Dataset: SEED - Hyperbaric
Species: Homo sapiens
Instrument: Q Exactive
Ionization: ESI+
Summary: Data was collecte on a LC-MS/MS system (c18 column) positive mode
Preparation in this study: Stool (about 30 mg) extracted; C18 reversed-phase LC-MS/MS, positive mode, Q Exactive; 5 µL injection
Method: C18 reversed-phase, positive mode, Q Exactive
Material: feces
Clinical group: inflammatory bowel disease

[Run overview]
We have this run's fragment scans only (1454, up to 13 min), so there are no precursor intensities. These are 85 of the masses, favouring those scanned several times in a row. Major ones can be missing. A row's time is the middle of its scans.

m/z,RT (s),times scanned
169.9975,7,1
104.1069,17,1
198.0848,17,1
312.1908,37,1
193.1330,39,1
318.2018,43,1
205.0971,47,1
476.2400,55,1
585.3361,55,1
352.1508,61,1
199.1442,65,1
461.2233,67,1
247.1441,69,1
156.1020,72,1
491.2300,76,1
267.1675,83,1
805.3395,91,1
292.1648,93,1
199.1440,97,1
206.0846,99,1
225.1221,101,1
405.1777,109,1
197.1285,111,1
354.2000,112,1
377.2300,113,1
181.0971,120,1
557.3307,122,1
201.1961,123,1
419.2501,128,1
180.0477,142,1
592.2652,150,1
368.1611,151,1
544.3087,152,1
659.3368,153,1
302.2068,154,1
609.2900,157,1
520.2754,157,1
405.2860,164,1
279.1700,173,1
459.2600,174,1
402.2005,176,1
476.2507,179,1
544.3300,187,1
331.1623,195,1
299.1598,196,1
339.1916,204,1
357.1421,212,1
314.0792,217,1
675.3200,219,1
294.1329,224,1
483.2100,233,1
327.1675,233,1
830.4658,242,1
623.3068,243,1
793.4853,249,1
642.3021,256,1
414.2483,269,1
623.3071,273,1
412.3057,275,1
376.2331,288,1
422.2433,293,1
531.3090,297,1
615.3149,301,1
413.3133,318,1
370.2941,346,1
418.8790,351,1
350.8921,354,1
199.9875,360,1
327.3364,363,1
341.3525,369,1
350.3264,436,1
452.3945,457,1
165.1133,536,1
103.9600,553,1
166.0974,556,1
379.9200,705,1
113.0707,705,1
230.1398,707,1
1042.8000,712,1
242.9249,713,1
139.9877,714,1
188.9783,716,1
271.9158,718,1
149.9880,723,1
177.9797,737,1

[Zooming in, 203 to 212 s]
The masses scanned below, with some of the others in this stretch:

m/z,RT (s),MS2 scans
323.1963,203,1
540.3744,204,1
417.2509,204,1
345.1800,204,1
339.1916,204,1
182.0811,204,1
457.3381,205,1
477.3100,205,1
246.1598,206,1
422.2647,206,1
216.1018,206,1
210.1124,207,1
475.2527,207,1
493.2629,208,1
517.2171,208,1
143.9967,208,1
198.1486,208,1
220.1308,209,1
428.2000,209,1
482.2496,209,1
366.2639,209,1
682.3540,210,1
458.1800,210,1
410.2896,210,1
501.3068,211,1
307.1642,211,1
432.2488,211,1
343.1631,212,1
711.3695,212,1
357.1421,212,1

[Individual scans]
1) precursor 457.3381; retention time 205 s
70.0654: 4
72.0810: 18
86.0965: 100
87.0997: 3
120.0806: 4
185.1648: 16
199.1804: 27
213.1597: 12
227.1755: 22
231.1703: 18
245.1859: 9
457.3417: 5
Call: The ion is C23H45N4O5+.
Fragment ions:
72.0810: C4H10N+
86.0965: C5H12N+
185.1648: C10H21N2O+
199.1804: C11H23N2O+
213.1597: C11H21N2O2+
227.1755: C12H23N2O2+
231.1703: C11H23N2O3+
245.1859: C12H25N2O3+
457.3417: C23H45N4O5+ precursor

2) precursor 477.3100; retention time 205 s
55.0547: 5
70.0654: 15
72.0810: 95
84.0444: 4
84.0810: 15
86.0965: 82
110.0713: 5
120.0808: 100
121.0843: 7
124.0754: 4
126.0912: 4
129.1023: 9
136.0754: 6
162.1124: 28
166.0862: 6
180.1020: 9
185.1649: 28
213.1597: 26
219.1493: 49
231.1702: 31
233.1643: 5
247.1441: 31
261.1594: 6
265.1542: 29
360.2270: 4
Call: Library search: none. Candidate ion formulas, none certain: C30H41N2O3+, score 0.24. Low-mass fragments fit 162.1124 C7H16NO3+, 129.1023 C6H13N2O+, 120.0808 C8H10N+, 110.0713 C5H8N3+, 86.0965 C5H12N+, 84.0810 C5H10N+, 72.0810 C4H10N+, 70.0654 C4H8N+.

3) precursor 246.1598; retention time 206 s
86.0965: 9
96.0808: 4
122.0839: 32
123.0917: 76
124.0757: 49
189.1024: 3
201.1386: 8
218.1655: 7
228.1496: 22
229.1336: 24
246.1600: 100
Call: C14H20N3O+; most likely C14H19N3O as [M+H]+. No structure assigned.
Fragment ions:
86.0965: C5H12N+
96.0808: C6H10N+
122.0839: C7H10N2+•
123.0917: C7H11N2+
124.0757: C7H10NO+
201.1386: C13H17N2+ loss of CH3NO
218.1655: C13H20N3+ loss of CO
228.1496: C14H18N3+ loss of H2O
229.1336: C14H17N2O+ loss of NH3
246.1600: C14H20N3O+ precursor

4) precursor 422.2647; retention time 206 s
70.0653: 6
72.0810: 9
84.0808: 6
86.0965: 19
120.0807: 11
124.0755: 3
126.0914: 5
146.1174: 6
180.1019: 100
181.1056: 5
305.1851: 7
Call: Ion formula probably C22H36N3O5+.
Fragment ions:
70.0653: C4H8N+
72.0810: C4H10N+
84.0808: C5H10N+
86.0965: C5H12N+
120.0807: C8H10N+
126.0914: C7H12NO+
146.1174: C7H16NO2+
180.1019: C10H14NO2+
305.1851: C17H25N2O3+
Chance of each structure for C22H32N2O5 [M+NH4]+:
0.10 COC(=O)C(Cc1ccccc1)NC(=O)C1CCC(NC(=O)OC(C)(C)C)CC1 (in silico)
0.08 COC(=O)C(Cc1ccccc1)NC(=O)C1(NC(=O)OC(C)(C)C)CCCCC1
0.03 COC(=O)C(Cc1ccccc1)NC(=O)CC1CCN(C(=O)OC(C)(C)C)CC1
0.79 none of these

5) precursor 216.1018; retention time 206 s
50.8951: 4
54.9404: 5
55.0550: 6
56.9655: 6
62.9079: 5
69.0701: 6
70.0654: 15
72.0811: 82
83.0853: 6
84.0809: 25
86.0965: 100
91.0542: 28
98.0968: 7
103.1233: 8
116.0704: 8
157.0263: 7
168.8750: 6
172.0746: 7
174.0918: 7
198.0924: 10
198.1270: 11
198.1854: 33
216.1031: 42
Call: Ion formula probably C13H14NO2+.

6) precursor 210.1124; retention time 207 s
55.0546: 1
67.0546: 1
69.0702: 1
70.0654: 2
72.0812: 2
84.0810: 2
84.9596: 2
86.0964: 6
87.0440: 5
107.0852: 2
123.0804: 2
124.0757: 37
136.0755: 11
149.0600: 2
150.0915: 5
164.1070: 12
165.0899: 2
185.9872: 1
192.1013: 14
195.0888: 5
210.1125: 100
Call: C11H16NO3+; most likely C11H15NO3 as [M+H]+. No structure assigned.
Fragment ions:
70.0654: C4H8N+
72.0812: C4H10N+
84.0810: C5H10N+
86.0964: C5H12N+
87.0440: C4H7O2+
107.0852: C8H11+
123.0804: C8H11O+ loss of C3H5NO2
124.0757: C7H10NO+ loss of C4H6O2
136.0755: C8H10NO+ loss of C3H6O2
149.0600: C9H9O2+ loss of C2H7NO
150.0915: C9H12NO+ loss of C2H4O2
164.1070: C10H14NO+ loss of CH2O2
192.1013: C11H14NO2+ loss of H2O
195.0888: C10H13NO3+•
210.1125: C11H16NO3+ precursor

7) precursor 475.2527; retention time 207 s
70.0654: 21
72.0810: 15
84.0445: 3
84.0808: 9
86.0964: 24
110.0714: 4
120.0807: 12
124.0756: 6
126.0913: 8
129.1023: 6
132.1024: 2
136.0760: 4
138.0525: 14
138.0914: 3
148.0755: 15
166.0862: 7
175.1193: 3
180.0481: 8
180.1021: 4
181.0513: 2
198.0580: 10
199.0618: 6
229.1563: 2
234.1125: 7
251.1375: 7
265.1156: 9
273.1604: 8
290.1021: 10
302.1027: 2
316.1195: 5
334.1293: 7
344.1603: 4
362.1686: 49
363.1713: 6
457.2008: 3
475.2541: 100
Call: The ion is C22H36N4NaO6+. Another ion of the same compound would help confirm this.
Fragment ions:
70.0654: C4H8N+
72.0810: C4H10N+
84.0445: C4H6NO+
84.0808: C5H10N+
86.0964: C5H12N+
110.0714: C5H8N3+
120.0807: C8H10N+
124.0756: C7H10NO+
126.0913: C7H12NO+
129.1023: C6H13N2O+
132.1024: C6H14NO2+
136.0760: C8H10NO+
138.0525: C5H9NNaO2+
138.0914: C8H12NO+
148.0755: C9H10NO+
166.0862: C9H12NO2+
175.1193: C6H15N4O2+
180.1021: C10H14NO2+
199.0618: C10H7N4O+
234.1125: C13H16NO3+
251.1375: C11H20N2NaO3+
265.1156: C11H18N2NaO4+
290.1021: C15H16NO5+
334.1293: C17H20NO6+
362.1686: C16H25N3NaO5+
475.2541: C22H36N4NaO6+ precursor

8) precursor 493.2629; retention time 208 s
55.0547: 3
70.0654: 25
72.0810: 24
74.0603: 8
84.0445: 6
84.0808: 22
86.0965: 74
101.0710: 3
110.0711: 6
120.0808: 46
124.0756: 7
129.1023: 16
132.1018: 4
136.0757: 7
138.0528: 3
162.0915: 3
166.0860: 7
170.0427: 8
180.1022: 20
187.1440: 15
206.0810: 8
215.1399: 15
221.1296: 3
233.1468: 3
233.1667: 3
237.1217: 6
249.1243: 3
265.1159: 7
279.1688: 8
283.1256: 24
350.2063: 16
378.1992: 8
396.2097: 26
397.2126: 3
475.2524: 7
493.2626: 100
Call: C22H38N4NaO7+; most likely C22H38N4O7 as [M+Na]+. No structure assigned.
Fragment ions:
70.0654: C4H8N+
72.0810: C4H10N+
74.0603: C3H8NO+
84.0445: C4H6NO+
84.0808: C5H10N+
86.0965: C5H12N+
110.0711: C5H8N3+
120.0808: C8H10N+
124.0756: C7H10NO+
129.1023: C6H13N2O+
132.1018: C6H14NO2+
136.0757: C8H10NO+
166.0860: C9H12NO2+
170.0427: C5H9NNaO4+
180.1022: C10H14NO2+
187.1440: C9H19N2O2+
206.0810: C11H12NO3+
237.1217: C10H18N2NaO3+
265.1159: C11H18N2NaO4+
279.1688: C13H24N2NaO3+
378.1992: C17H29N3NaO5+
396.2097: C17H31N3NaO6+ loss of C5H7NO
475.2524: C22H36N4NaO6+ loss of H2O
493.2626: C22H38N4NaO7+ precursor

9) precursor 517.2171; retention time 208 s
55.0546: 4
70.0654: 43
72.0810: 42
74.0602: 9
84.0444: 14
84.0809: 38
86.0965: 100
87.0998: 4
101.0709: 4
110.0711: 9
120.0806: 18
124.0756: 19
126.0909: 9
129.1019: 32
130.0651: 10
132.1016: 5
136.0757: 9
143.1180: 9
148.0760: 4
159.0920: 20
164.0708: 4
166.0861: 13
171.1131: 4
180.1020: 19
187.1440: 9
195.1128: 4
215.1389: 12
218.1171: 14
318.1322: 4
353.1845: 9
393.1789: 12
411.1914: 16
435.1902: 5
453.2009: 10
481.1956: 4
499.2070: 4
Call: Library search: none. Candidate ion formulas, none certain: C26H33N2O9+, score 0.84. Top candidate: [M+H]+ of C26H32N2O9. Assuming C26H33N2O9+: peaks explained: 481.1956 C26H29N2O7+, 453.2009 C25H29N2O6+, 435.1902 C25H27N2O5+, 411.1914 C23H27N2O5+, 353.1845 C21H25N2O3+, 218.1171 C13H16NO2+, 215.1389 C10H19N2O3+, 187.1440 C9H19N2O2+, 180.1020 C10H14NO2+, 171.1131 C8H15N2O2+, 166.0861 C9H12NO2+, 164.0708 C9H10NO2+, 159.0920 C10H11N2+, 143.1180 C7H15N2O+, 136.0757 C8H10NO+, 132.1016 C6H14NO2+, 130.0651 C9H8N+, 129.1019 C6H13N2O+, 126.0909 C7H12NO+, 124.0756 C7H10NO+, 120.0806 C8H10N+, 86.0965 C5H12N+, 84.0809 C5H10N+, 84.0444 C4H6NO+, 74.0602 C3H8NO+, 72.0810 C4H10N+, 70.0654 C4H8N+, 55.0546 C4H7+.

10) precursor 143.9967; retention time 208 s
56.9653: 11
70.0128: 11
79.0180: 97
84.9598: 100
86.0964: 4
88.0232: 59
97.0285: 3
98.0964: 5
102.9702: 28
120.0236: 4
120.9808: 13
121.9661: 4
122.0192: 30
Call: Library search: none. No confident formula. Low-mass fragments fit 79.0180 C5H3O+.

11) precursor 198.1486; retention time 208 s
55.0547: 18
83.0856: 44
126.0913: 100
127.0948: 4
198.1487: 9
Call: Ion formula probably C11H20NO2+.
Fragment ions:
55.0547: C4H7+
83.0856: C6H11+
126.0913: C7H12NO+ loss of C4H8O
198.1487: C11H20NO2+ precursor

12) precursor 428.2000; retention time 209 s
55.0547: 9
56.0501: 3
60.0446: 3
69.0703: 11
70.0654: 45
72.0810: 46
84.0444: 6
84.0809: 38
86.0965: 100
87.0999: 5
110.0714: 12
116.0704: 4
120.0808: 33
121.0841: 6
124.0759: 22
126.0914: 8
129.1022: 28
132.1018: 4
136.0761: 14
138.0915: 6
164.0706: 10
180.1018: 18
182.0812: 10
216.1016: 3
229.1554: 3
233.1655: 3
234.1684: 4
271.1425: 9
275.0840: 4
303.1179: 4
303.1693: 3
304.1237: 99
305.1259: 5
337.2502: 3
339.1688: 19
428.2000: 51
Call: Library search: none. Candidate ion formulas, none certain: C23H30N3O3S+, score 0.74. Top candidate: [M+H]+ of C23H29N3O3S. Assuming C23H30N3O3S+: fragments: 275.0840 C14H15N2O2S+, 182.0812 C9H12NO3+, 180.1018 C10H14NO2+, 164.0706 C9H10NO2+, 138.0915 C8H12NO+, 136.0761 C8H10NO+, 132.1018 C6H14NO2+, 129.1022 C6H13N2O+, 126.0914 C7H12NO+, 124.0759 C7H10NO+, 120.0808 C8H10N+, 110.0714 C5H8N3+, 86.0965 C5H12N+, 84.0809 C5H10N+, 84.0444 C4H6NO+, 72.0810 C4H10N+, 70.0654 C4H8N+, 69.0703 C5H9+, 55.0547 C4H7+.

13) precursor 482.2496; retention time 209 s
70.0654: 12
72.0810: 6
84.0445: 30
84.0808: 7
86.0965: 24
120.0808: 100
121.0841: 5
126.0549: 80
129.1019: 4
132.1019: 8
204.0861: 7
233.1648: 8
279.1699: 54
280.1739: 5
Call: C23H36N3O8+; most likely C23H35N3O8 as [M+H]+. No structure assigned. Likely class: Carboxylic acids and derivatives.
Fragment ions:
70.0654: C4H8N+
72.0810: C4H10N+
84.0445: C4H6NO+
84.0808: C5H10N+
86.0965: C5H12N+
120.0808: C8H10N+
126.0549: C6H8NO2+
129.1019: C6H13N2O+
132.1019: C6H14NO2+
204.0861: C8H14NO5+
233.1648: C14H21N2O+
279.1699: C15H23N2O3+

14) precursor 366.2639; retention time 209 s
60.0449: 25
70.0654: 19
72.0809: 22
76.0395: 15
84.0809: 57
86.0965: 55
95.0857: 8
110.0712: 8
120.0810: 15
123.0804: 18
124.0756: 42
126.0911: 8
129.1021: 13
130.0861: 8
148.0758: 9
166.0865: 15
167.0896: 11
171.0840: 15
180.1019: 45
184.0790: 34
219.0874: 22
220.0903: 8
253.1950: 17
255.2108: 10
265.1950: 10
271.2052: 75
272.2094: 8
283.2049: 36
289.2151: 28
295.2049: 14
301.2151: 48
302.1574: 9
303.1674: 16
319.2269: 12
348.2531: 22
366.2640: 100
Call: The ion is C21H36NO4+.
Fragment ions:
60.0449: C2H6NO+
70.0654: C4H8N+
72.0809: C4H10N+
76.0395: C2H6NO2+
84.0809: C5H10N+
86.0965: C5H12N+
95.0857: C7H11+
120.0810: C8H10N+
123.0804: C8H11O+
124.0756: C7H10NO+
126.0911: C7H12NO+
130.0861: C6H12NO2+
148.0758: C9H10NO+
166.0865: C9H12NO2+
180.1019: C10H14NO2+
253.1950: C19H25+
255.2108: C19H27+
265.1950: C20H25+
271.2052: C19H27O+
283.2049: C20H27O+
289.2151: C19H29O2+ loss of C2H7NO2
295.2049: C21H27O+
301.2151: C20H29O2+
319.2269: C20H31O3+ loss of CH5NO
348.2531: C21H34NO3+ loss of H2O
366.2640: C21H36NO4+ precursor
Chance of each structure:
0.24 17alpha,21-Dihydroxypregnenolone, CC12CCC(O)CC1=CCC1C2CCC2(C)C1CCC2(O)C(=O)CO as [M+NH4]+
0.07 CCCCCCCCCCCCNC(Cc1ccc(O)c(O)c1)C(=O)O as [M+H]+
0.69 none of these

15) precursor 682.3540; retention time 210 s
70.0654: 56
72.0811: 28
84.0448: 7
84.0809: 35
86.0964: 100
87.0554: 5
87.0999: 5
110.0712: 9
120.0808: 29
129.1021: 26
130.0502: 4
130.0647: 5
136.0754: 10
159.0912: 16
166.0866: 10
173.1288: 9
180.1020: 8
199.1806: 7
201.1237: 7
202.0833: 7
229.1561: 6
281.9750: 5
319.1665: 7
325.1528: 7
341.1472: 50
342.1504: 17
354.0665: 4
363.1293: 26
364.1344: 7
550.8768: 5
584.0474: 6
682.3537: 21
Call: C32H49N7NaO8+; most likely C32H49N7O8 as [M+Na]+. No structure assigned. Likely class: Polypeptides. Another ion of the same compound would help confirm this.
Fragment ions:
70.0654: C4H8N+
72.0811: C4H10N+
84.0448: C4H6NO+
84.0809: C5H10N+
86.0964: C5H12N+
87.0554: C3H7N2O+
110.0712: C5H8N3+
120.0808: C8H10N+
129.1021: C6H13N2O+
130.0502: C5H8NO3+
130.0647: C9H8N+
136.0754: C8H10NO+
159.0912: C10H11N2+
166.0866: C9H12NO2+
173.1288: C8H17N2O2+
180.1020: C10H14NO2+
199.1806: C11H23N2O+
201.1237: C9H17N2O3+
229.1561: C14H22NaO+
325.1528: C17H22N2NaO3+
363.1293: C16H19N4O6+
682.3537: C32H49N7NaO8+ precursor

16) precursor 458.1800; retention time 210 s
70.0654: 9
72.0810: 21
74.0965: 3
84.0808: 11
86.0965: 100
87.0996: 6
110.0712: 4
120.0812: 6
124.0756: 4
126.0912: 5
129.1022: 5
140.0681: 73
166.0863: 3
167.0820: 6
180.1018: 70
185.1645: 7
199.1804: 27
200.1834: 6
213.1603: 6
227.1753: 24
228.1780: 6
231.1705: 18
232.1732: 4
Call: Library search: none. No confident formula. Low-mass fragments fit 167.0820 C8H11N2O2+, 129.1022 C6H13N2O+, 126.0912 C7H12NO+, 120.0812 C8H10N+, 86.0965 C5H12N+, 84.0808 C5H10N+, 72.0810 C4H10N+, 70.0654 C4H8N+.

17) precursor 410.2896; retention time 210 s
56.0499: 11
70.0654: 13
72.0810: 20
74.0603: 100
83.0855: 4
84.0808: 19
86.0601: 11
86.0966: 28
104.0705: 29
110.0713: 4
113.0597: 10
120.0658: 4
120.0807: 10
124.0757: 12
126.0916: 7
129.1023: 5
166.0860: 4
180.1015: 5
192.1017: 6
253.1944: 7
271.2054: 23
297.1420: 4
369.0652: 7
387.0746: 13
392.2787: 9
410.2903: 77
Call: Ion formula probably C23H40NO5+.
Fragment ions:
56.0499: C3H6N+
70.0654: C4H8N+
72.0810: C4H10N+
74.0603: C3H8NO+
83.0855: C6H11+
84.0808: C5H10N+
86.0601: C4H8NO+
86.0966: C5H12N+
104.0705: C4H10NO2+
113.0597: C6H9O2+
120.0658: C4H10NO3+
120.0807: C8H10N+
124.0757: C7H10NO+
126.0916: C7H12NO+
166.0860: C9H12NO2+
180.1015: C10H14NO2+
192.1017: C11H14NO2+
392.2787: C23H38NO4+ loss of H2O
410.2903: C23H40NO5+ precursor

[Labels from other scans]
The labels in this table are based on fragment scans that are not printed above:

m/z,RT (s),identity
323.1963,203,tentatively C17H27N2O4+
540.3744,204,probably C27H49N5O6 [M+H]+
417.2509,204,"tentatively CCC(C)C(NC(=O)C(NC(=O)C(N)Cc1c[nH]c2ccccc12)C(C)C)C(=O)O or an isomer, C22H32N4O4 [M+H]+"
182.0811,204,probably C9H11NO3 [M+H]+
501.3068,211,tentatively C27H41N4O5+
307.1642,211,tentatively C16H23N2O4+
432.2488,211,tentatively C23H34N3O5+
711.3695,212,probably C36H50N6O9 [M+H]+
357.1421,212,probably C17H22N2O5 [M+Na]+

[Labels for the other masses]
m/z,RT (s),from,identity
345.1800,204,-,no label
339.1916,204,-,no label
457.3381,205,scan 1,C23H45N4O5+
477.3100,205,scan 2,no label
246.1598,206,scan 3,probably C14H19N3O [M+H]+
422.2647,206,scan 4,tentatively C22H36N3O5+
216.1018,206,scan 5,tentatively C13H14NO2+
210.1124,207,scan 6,probably C11H15NO3 [M+H]+
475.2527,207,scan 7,probably C22H36N4NaO6+
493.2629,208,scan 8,probably C22H38N4O7 [M+Na]+
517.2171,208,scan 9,no label
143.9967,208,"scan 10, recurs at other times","no label (perhaps background, or a peak's tail)"
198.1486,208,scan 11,tentatively C11H20NO2+
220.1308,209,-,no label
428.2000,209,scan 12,no label
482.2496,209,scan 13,probably C23H35N3O8 [M+H]+
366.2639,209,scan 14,C21H36NO4+
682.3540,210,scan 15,probably C32H49N7O8 [M+Na]+
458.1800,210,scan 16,no label
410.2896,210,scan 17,tentatively C23H40NO5+
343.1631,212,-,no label